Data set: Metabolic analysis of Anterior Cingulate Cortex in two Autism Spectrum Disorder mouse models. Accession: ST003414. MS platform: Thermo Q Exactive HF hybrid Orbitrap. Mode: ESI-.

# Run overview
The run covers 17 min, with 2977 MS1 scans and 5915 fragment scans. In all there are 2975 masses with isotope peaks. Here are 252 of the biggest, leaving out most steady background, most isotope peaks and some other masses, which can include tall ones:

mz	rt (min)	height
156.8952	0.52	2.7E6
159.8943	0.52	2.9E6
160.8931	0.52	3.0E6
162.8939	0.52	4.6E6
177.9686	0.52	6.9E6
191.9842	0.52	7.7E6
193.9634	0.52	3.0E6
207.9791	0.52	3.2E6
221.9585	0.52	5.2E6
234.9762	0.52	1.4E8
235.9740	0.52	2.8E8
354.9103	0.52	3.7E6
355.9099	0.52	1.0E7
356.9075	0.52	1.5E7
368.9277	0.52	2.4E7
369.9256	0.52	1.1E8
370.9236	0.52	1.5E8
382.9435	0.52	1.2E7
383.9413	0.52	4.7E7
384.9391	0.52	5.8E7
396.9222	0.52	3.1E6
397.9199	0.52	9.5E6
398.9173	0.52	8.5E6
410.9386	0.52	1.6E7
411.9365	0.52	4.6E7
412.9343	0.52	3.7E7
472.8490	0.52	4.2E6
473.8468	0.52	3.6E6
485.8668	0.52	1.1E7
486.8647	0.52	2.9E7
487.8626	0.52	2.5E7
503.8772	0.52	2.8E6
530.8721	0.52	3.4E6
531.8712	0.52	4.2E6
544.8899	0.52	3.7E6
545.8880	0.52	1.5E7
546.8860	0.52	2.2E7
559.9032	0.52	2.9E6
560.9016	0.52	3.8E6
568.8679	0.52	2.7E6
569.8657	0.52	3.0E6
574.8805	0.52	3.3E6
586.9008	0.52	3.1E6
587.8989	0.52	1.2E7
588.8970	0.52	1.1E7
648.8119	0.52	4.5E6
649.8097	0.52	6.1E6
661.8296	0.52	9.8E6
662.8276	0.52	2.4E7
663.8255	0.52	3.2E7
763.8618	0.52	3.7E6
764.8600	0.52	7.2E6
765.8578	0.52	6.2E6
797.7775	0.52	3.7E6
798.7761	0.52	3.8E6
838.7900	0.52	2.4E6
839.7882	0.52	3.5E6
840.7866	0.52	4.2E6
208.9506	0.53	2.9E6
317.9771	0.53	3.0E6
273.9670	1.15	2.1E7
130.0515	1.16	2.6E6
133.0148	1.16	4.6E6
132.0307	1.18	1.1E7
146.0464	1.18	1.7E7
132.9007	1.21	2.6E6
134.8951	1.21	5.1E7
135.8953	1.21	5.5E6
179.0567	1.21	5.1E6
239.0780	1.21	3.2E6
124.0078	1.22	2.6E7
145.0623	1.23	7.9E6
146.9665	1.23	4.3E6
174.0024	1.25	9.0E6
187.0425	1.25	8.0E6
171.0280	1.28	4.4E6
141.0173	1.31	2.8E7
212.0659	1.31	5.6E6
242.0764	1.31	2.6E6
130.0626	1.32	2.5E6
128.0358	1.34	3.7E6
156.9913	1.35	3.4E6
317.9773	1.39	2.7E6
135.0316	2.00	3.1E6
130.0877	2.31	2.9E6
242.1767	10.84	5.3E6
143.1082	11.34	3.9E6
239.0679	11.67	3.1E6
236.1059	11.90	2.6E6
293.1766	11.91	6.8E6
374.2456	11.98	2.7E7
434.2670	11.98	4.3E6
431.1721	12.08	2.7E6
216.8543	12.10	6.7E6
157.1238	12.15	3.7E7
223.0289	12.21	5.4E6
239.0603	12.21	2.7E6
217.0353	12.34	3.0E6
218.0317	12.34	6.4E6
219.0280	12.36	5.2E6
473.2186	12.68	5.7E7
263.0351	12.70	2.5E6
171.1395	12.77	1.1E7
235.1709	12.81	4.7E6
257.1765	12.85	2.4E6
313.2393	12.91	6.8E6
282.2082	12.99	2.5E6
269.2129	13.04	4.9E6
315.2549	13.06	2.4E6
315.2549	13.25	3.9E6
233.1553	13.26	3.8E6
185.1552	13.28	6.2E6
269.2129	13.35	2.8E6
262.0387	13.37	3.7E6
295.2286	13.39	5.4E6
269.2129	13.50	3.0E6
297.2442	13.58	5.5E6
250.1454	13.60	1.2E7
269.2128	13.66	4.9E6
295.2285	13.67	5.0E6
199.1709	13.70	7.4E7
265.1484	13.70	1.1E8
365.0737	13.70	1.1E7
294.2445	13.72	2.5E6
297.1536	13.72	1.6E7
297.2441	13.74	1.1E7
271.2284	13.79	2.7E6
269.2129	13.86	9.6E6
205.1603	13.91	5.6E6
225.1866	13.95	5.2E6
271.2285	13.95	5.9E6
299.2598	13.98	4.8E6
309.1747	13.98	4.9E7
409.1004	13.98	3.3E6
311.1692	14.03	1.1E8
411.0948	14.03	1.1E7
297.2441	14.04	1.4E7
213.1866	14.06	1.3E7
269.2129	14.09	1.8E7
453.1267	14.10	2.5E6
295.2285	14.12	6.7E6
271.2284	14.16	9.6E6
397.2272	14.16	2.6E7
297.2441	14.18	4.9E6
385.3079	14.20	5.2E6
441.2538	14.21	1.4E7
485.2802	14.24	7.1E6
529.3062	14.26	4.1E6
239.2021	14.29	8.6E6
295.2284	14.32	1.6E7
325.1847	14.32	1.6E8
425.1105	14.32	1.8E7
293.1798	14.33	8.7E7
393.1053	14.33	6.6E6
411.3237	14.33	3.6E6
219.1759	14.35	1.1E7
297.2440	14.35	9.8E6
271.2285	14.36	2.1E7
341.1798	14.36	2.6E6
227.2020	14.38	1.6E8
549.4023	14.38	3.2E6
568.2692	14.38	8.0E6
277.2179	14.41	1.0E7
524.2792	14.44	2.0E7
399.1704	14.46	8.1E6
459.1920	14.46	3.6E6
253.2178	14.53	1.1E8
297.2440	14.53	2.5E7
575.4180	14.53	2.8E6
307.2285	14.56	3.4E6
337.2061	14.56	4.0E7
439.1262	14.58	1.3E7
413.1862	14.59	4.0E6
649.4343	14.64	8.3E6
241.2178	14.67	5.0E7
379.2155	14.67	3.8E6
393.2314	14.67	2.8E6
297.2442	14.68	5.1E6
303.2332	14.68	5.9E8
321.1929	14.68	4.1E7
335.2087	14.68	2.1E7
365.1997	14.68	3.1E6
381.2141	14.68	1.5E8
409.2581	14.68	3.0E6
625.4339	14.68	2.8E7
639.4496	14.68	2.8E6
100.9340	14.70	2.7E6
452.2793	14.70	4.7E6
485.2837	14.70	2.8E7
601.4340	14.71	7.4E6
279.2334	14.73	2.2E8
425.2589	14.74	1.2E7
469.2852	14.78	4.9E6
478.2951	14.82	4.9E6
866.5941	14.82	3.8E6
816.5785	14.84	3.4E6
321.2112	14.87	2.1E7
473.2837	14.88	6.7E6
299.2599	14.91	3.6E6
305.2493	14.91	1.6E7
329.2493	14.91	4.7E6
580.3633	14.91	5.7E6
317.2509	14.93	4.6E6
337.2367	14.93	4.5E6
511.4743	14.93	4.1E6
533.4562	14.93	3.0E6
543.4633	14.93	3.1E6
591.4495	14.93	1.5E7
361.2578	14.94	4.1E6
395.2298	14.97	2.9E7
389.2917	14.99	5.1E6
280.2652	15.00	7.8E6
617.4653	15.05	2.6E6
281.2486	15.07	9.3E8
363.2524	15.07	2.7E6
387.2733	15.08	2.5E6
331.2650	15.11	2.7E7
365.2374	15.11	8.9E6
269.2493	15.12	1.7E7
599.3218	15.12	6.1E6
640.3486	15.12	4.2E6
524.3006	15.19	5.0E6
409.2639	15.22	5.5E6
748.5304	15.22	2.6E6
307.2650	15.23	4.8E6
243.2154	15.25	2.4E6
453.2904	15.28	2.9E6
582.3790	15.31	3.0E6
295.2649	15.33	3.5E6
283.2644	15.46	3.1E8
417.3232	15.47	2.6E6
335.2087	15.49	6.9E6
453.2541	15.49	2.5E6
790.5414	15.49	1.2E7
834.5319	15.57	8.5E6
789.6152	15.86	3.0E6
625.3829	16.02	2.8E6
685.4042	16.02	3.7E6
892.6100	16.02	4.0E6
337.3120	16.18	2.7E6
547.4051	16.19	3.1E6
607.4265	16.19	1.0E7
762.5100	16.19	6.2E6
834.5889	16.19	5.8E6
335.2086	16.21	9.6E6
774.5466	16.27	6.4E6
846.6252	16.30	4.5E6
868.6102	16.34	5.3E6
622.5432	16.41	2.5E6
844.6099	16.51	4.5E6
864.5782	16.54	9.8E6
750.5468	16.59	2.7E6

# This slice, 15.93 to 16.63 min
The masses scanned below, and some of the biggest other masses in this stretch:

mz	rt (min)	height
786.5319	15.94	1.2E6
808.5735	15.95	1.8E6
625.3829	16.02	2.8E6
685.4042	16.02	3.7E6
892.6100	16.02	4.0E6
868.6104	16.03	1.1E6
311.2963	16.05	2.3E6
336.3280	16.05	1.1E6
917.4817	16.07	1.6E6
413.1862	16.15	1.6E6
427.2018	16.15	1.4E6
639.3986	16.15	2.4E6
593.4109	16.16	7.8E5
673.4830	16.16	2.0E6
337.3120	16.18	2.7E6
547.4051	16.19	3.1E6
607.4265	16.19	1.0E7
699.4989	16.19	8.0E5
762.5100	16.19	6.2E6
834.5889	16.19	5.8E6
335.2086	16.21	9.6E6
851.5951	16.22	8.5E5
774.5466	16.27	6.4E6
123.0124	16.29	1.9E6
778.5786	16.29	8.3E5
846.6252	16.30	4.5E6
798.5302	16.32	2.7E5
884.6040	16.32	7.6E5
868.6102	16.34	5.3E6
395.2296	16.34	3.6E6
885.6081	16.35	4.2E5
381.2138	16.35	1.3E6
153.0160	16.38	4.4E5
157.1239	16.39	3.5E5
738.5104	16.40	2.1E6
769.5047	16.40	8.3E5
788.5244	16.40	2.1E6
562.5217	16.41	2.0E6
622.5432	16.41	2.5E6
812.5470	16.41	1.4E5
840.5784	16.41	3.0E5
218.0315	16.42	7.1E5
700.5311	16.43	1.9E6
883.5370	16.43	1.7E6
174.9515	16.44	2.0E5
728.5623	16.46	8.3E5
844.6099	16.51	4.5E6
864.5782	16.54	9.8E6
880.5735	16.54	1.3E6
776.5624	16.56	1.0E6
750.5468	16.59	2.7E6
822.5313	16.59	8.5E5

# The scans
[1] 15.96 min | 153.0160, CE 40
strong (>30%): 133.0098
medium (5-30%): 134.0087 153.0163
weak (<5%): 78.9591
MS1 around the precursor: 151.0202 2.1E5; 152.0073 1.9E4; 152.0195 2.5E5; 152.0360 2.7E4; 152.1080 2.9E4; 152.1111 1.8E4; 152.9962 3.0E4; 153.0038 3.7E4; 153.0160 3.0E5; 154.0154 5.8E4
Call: Mass differences fit HF to 133.0098. Formula candidates: C8H3F2O- 0.99. Top candidate: [M-H]- of C8H4F2O.

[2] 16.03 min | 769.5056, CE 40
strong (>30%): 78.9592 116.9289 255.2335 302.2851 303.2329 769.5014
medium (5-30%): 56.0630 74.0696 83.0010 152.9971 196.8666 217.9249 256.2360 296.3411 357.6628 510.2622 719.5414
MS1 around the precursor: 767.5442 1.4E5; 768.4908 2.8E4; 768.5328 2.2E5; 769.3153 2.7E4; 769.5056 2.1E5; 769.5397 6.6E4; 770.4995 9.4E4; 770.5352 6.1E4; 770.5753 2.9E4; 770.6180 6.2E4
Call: Fragments are those of a phosphatidylglycerol (or its isomer BMP). Mass fits PG 16:0_20:4, C42H75O10P, as [M-H]-.
Peaks: 78.9592: O3P-; 152.9971: C3H6O5P-; 255.2335: C16H31O2-; 303.2329: C20H31O2-; 769.5014: C42H74O10P- precursor

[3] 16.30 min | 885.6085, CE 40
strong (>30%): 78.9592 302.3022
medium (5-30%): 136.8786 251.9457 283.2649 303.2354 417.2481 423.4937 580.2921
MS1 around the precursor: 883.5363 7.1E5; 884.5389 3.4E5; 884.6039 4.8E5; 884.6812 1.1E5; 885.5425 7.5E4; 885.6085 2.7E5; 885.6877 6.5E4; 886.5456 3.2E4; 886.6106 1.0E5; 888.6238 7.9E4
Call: Best ion formula, uncertain: C48H87NO11P-. The selected precursor is its M+1 isotope peak.

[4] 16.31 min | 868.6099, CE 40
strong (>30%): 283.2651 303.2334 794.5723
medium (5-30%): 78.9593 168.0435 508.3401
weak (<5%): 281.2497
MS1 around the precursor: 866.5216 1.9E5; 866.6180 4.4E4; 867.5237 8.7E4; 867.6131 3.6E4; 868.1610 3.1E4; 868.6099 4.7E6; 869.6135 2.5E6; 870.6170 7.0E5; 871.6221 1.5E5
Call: Level 3: PC 18:0_20:4 | C46H84NO8P | [M+CH3COO]-.
Peaks: 78.9593: O3P-; 168.0435: C4H11NO4P-; 281.2497: C18H33O2-; 283.2651: C18H35O2-; 303.2334: C20H31O2-; 794.5723: C45H81NO8P- (C3H6O2 lost)

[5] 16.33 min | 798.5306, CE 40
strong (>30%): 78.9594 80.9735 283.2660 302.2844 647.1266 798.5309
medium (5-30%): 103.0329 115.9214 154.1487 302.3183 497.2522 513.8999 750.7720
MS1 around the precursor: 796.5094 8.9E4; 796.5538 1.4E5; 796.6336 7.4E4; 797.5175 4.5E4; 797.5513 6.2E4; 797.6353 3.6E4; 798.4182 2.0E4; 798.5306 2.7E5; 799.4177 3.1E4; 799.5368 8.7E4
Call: Tentatively the lipid PE 36:4 (C41H74NO8P, [M+CH3COO]-). This ion alone may not settle the call. Estimated probability 0.67.
Peaks: 78.9594: O3P-; 283.2660: C18H35O2-; 497.2522: C22H42O10P-; 798.5309: C43H77NO10P- precursor

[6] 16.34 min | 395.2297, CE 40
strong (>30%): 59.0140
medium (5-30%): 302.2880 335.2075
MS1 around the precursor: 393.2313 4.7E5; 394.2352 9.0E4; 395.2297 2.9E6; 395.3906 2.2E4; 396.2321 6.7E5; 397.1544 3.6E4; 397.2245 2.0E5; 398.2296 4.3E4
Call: Formula candidates: C18H35O9- 0.83. Assuming C18H35O9-: assigned product ions: 335.2075 C16H31O7-, 59.0140 C2H3O2-.

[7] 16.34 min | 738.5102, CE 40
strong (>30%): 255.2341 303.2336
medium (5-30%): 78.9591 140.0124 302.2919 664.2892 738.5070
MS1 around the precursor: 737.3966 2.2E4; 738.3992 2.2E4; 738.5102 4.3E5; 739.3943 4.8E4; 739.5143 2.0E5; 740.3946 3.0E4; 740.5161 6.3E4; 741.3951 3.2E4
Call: phosphatidylethanolamine; PE 16:0_20:4; C41H74NO8P; [M-H]-. Chain lengths come from the fragments; sn-positions and double-bond positions are open.
Peaks: 78.9591: O3P-; 140.0124: C2H7NO4P-; 255.2341: C16H31O2-; 303.2336: C20H31O2-; 738.5070: C41H73NO8P- precursor

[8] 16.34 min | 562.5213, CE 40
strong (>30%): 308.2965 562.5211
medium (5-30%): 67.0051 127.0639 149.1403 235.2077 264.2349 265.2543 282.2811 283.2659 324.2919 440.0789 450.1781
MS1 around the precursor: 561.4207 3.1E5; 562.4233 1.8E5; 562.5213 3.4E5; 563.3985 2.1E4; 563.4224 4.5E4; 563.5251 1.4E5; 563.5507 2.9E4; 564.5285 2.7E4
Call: Composition C36H68NO3-; not identified further. Estimated probability 1.00.
Peaks: 235.2077: C16H27O-; 264.2349: C17H30NO-; 265.2543: C18H33O-; 282.2811: C18H36NO-; 283.2659: C18H35O2-; 308.2965: C20H38NO-; 324.2919: C20H38NO2-; 562.5211: C36H68NO3- precursor

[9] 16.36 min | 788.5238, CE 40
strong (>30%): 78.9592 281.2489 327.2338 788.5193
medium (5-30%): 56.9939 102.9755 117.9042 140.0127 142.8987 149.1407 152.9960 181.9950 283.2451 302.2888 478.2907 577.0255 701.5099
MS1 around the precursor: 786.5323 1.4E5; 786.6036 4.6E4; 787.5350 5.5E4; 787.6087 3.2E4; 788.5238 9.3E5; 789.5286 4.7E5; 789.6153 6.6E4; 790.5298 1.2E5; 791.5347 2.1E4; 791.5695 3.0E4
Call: The fragments point to phosphatidylethanolamine: PE 18:1_22:6, C45H76NO8P, [M-H]-.
Peaks: 78.9592: O3P-; 140.0127: C2H7NO4P-; 152.9960: C3H6O5P-; 281.2489: C18H33O2-; 327.2338: C22H31O2-; 788.5193: C45H75NO8P- precursor

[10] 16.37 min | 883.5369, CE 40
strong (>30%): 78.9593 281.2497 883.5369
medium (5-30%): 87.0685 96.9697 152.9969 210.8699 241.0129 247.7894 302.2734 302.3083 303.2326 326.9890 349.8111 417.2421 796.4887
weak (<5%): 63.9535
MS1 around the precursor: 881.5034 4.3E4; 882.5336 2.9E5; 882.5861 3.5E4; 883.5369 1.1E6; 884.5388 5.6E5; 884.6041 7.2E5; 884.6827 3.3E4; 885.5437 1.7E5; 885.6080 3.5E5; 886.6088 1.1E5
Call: PI 18:1_20:4, C47H81O13P, [M-H]-; phosphatidylinositol by its class-specific fragments.
Peaks: 78.9593: O3P-; 96.9697: H2O4P-; 152.9969: C3H6O5P-; 241.0129: C6H10O8P-; 281.2497: C18H33O2-; 417.2421: C21H38O6P-; 883.5369: C47H80O13P- precursor

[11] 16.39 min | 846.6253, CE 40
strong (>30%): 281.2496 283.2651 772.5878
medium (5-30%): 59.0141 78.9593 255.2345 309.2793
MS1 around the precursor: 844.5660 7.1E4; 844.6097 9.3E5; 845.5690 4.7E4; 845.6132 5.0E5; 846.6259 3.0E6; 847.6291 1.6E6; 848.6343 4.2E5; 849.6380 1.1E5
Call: The fragments point to phosphatidylcholine: PC 18:0_18:1, C44H86NO8P, [M+CH3COO]-.
Peaks: 59.0141: C2H3O2-; 78.9593: O3P-; 255.2345: C16H31O2-; 281.2496: C18H33O2-; 283.2651: C18H35O2-; 772.5878: C43H83NO8P- (C3H6O2 lost)

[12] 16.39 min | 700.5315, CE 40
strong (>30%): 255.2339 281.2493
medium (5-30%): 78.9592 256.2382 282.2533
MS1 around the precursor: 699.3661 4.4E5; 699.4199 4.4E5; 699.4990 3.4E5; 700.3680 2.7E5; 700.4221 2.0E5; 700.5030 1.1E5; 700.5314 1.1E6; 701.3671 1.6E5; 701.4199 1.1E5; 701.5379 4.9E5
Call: Likely formula C39H76NO7P ([M-H]-, ion C39H75NO7P-). Estimated probability 0.97. Likely class: Glycerophospholipids.
Peaks: 78.9592: O3P-; 255.2339: C16H31O2-; 281.2493: C18H33O2-

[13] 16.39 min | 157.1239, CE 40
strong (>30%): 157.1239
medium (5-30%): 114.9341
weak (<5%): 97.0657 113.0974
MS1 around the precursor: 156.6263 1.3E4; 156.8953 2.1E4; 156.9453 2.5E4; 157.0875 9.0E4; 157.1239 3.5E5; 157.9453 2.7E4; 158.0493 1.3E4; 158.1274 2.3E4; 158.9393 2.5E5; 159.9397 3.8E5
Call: Likely formula C9H18O2 ([M-H]-, ion C9H17O2-).

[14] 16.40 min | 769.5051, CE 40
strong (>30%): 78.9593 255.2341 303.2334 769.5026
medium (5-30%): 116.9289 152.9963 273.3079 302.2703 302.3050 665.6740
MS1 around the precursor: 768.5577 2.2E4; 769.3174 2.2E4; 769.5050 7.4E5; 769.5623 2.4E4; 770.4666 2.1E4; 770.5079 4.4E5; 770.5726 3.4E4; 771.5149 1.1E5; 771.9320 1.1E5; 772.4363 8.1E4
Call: phosphatidylglycerol (or its isomer BMP); PG 16:0_20:4; C42H75O10P; [M-H]-.
Peaks: 78.9593: O3P-; 152.9963: C3H6O5P-; 255.2341: C16H31O2-; 303.2334: C20H31O2-; 769.5026: C42H74O10P- precursor

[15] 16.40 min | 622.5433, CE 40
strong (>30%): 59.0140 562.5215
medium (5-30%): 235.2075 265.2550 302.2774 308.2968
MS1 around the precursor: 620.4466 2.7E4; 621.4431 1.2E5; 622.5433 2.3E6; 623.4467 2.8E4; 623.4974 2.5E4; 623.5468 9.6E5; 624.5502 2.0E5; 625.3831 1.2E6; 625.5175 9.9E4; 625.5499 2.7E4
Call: Composition C38H72NO5-; not identified further. Estimated probability 1.00. Likely class: Fatty Acyls.
Peaks: 59.0140: C2H3O2-; 235.2075: C16H27O-; 265.2550: C18H33O-; 308.2968: C20H38NO-; 562.5215: C36H68NO3- (C2H4O2 lost)

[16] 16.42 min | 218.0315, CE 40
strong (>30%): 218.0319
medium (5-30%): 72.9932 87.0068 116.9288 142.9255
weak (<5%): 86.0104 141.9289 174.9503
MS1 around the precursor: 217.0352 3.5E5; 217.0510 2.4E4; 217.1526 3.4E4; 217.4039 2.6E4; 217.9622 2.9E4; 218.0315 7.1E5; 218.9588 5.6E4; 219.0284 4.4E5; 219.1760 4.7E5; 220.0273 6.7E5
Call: Likely inorganic or metal-containing ion. This scan alone may not settle the call. Estimated probability 0.78.

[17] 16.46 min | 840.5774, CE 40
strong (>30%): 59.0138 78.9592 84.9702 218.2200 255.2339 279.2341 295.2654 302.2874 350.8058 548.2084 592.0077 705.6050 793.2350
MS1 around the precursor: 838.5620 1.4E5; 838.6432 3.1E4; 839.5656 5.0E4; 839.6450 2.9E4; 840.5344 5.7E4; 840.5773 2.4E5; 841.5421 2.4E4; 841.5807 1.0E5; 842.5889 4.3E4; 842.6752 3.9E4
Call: Best ion formula, uncertain: C46H83NO10P-. This scan alone may not settle the call. Estimated probability 0.69.
Peaks: 59.0138: C2H3O2-; 78.9592: O3P-; 255.2339: C16H31O2-; 279.2341: C18H31O2-; 295.2654: C19H35O2-; 705.6050: C44H81O6- (C2H2NO4P lost)

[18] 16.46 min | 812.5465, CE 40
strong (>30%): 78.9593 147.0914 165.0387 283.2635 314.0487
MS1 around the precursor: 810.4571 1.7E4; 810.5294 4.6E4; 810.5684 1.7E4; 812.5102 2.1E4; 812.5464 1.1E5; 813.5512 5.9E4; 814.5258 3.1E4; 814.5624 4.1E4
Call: Best ion formula, uncertain: C44H79NO10P-.

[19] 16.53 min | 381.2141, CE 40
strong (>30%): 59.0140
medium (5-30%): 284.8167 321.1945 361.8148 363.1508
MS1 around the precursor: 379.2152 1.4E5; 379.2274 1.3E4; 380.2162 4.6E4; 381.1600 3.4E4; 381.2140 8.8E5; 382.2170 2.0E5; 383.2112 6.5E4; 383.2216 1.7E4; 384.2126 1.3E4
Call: Formula candidates: C17H33O9- 0.45.

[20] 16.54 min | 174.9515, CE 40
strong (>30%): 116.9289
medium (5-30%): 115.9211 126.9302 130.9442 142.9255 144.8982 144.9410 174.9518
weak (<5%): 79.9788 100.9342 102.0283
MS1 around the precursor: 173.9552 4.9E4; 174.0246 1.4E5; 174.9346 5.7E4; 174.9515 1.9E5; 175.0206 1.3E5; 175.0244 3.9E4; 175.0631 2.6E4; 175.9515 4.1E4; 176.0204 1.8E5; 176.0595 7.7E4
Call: Likely inorganic or metal-containing ion. Estimated probability 0.80. The spectrum may be mixed.

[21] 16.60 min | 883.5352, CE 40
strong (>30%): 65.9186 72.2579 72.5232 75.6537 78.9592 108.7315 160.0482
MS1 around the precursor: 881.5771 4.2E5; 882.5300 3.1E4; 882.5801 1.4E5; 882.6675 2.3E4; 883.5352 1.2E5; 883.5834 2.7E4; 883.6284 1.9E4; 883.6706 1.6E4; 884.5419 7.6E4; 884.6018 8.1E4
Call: Best ion formula, uncertain: C47H80O13P-. This scan alone may not settle the call. Much of the strong signal is not assigned to this ion.

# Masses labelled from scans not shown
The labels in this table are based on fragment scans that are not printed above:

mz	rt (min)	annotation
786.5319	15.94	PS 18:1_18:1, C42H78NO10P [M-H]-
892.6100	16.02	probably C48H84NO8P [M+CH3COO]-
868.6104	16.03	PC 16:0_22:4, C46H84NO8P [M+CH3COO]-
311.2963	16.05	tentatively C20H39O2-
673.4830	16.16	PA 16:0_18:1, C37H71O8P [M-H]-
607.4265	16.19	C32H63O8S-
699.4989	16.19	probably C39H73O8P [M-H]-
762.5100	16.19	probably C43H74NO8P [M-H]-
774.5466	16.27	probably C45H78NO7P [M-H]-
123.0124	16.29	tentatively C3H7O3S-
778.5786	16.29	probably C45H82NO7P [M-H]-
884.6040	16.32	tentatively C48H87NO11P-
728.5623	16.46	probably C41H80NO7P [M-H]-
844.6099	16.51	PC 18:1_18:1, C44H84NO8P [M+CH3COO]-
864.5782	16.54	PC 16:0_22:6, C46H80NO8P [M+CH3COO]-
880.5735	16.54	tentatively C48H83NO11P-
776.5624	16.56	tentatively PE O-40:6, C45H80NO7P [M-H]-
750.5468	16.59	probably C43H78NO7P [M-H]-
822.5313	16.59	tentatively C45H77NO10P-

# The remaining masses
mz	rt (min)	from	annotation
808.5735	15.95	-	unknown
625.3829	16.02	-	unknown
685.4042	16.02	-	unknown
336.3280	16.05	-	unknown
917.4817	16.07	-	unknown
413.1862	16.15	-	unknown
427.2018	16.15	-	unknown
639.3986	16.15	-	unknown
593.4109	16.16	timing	probably [M+HCOO]- of the molecule that gives 607.4265 (C30H60O6S)
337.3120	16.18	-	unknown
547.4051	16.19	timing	probably [M-H]- of the molecule that gives 607.4265 (C30H60O6S)
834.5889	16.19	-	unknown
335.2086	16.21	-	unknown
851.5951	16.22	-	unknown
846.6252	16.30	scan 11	PC 18:0_18:1, C44H86NO8P [M+CH3COO]-
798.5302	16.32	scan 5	tentatively PE 36:4, C41H74NO8P [M+CH3COO]-
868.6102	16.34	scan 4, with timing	PC 18:0_20:4, C46H84NO8P [M+CH3COO]-, though it may just be [M-H+CH3COONa]- of the molecule that gives 846.6252 (PC 18:0_18:1)
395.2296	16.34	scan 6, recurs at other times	unknown (perhaps background, or a peak's tail)
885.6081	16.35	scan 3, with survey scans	probably an isotope peak of 884.6040
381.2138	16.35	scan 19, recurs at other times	unknown (perhaps background, or a peak's tail)
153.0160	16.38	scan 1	unknown
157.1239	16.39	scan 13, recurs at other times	probably C9H18O2 [M-H]- (perhaps background, or a peak's tail)
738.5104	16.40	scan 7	PE 16:0_20:4, C41H74NO8P [M-H]-
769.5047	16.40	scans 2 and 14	PG 16:0_20:4 or its isomer BMP, C42H75O10P [M-H]-
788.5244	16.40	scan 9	PE 18:1_22:6, C45H76NO8P [M-H]-
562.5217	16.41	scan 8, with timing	C36H68NO3-, probably an in-source fragment of the molecule that gives 622.5432 (C38H72NO5-)
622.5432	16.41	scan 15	C38H72NO5-
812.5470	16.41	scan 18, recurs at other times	tentatively C44H79NO10P- (perhaps background, or a peak's tail)
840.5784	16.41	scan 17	tentatively C46H83NO10P-
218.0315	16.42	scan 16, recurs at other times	probably an inorganic or metal-containing ion (perhaps background, or a peak's tail)
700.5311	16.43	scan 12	probably C39H76NO7P [M-H]-
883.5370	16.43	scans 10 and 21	PI 18:1_20:4, C47H81O13P [M-H]-
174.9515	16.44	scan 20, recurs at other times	probably an inorganic or metal-containing ion (perhaps background, or a peak's tail)

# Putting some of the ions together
- At 16.19 min, 3 masses probably come from one molecule, C30H60O6S: 607.4265 [M+CH3COO]-, 547.4051 [M-H]- and 593.4109 [M+HCOO]-.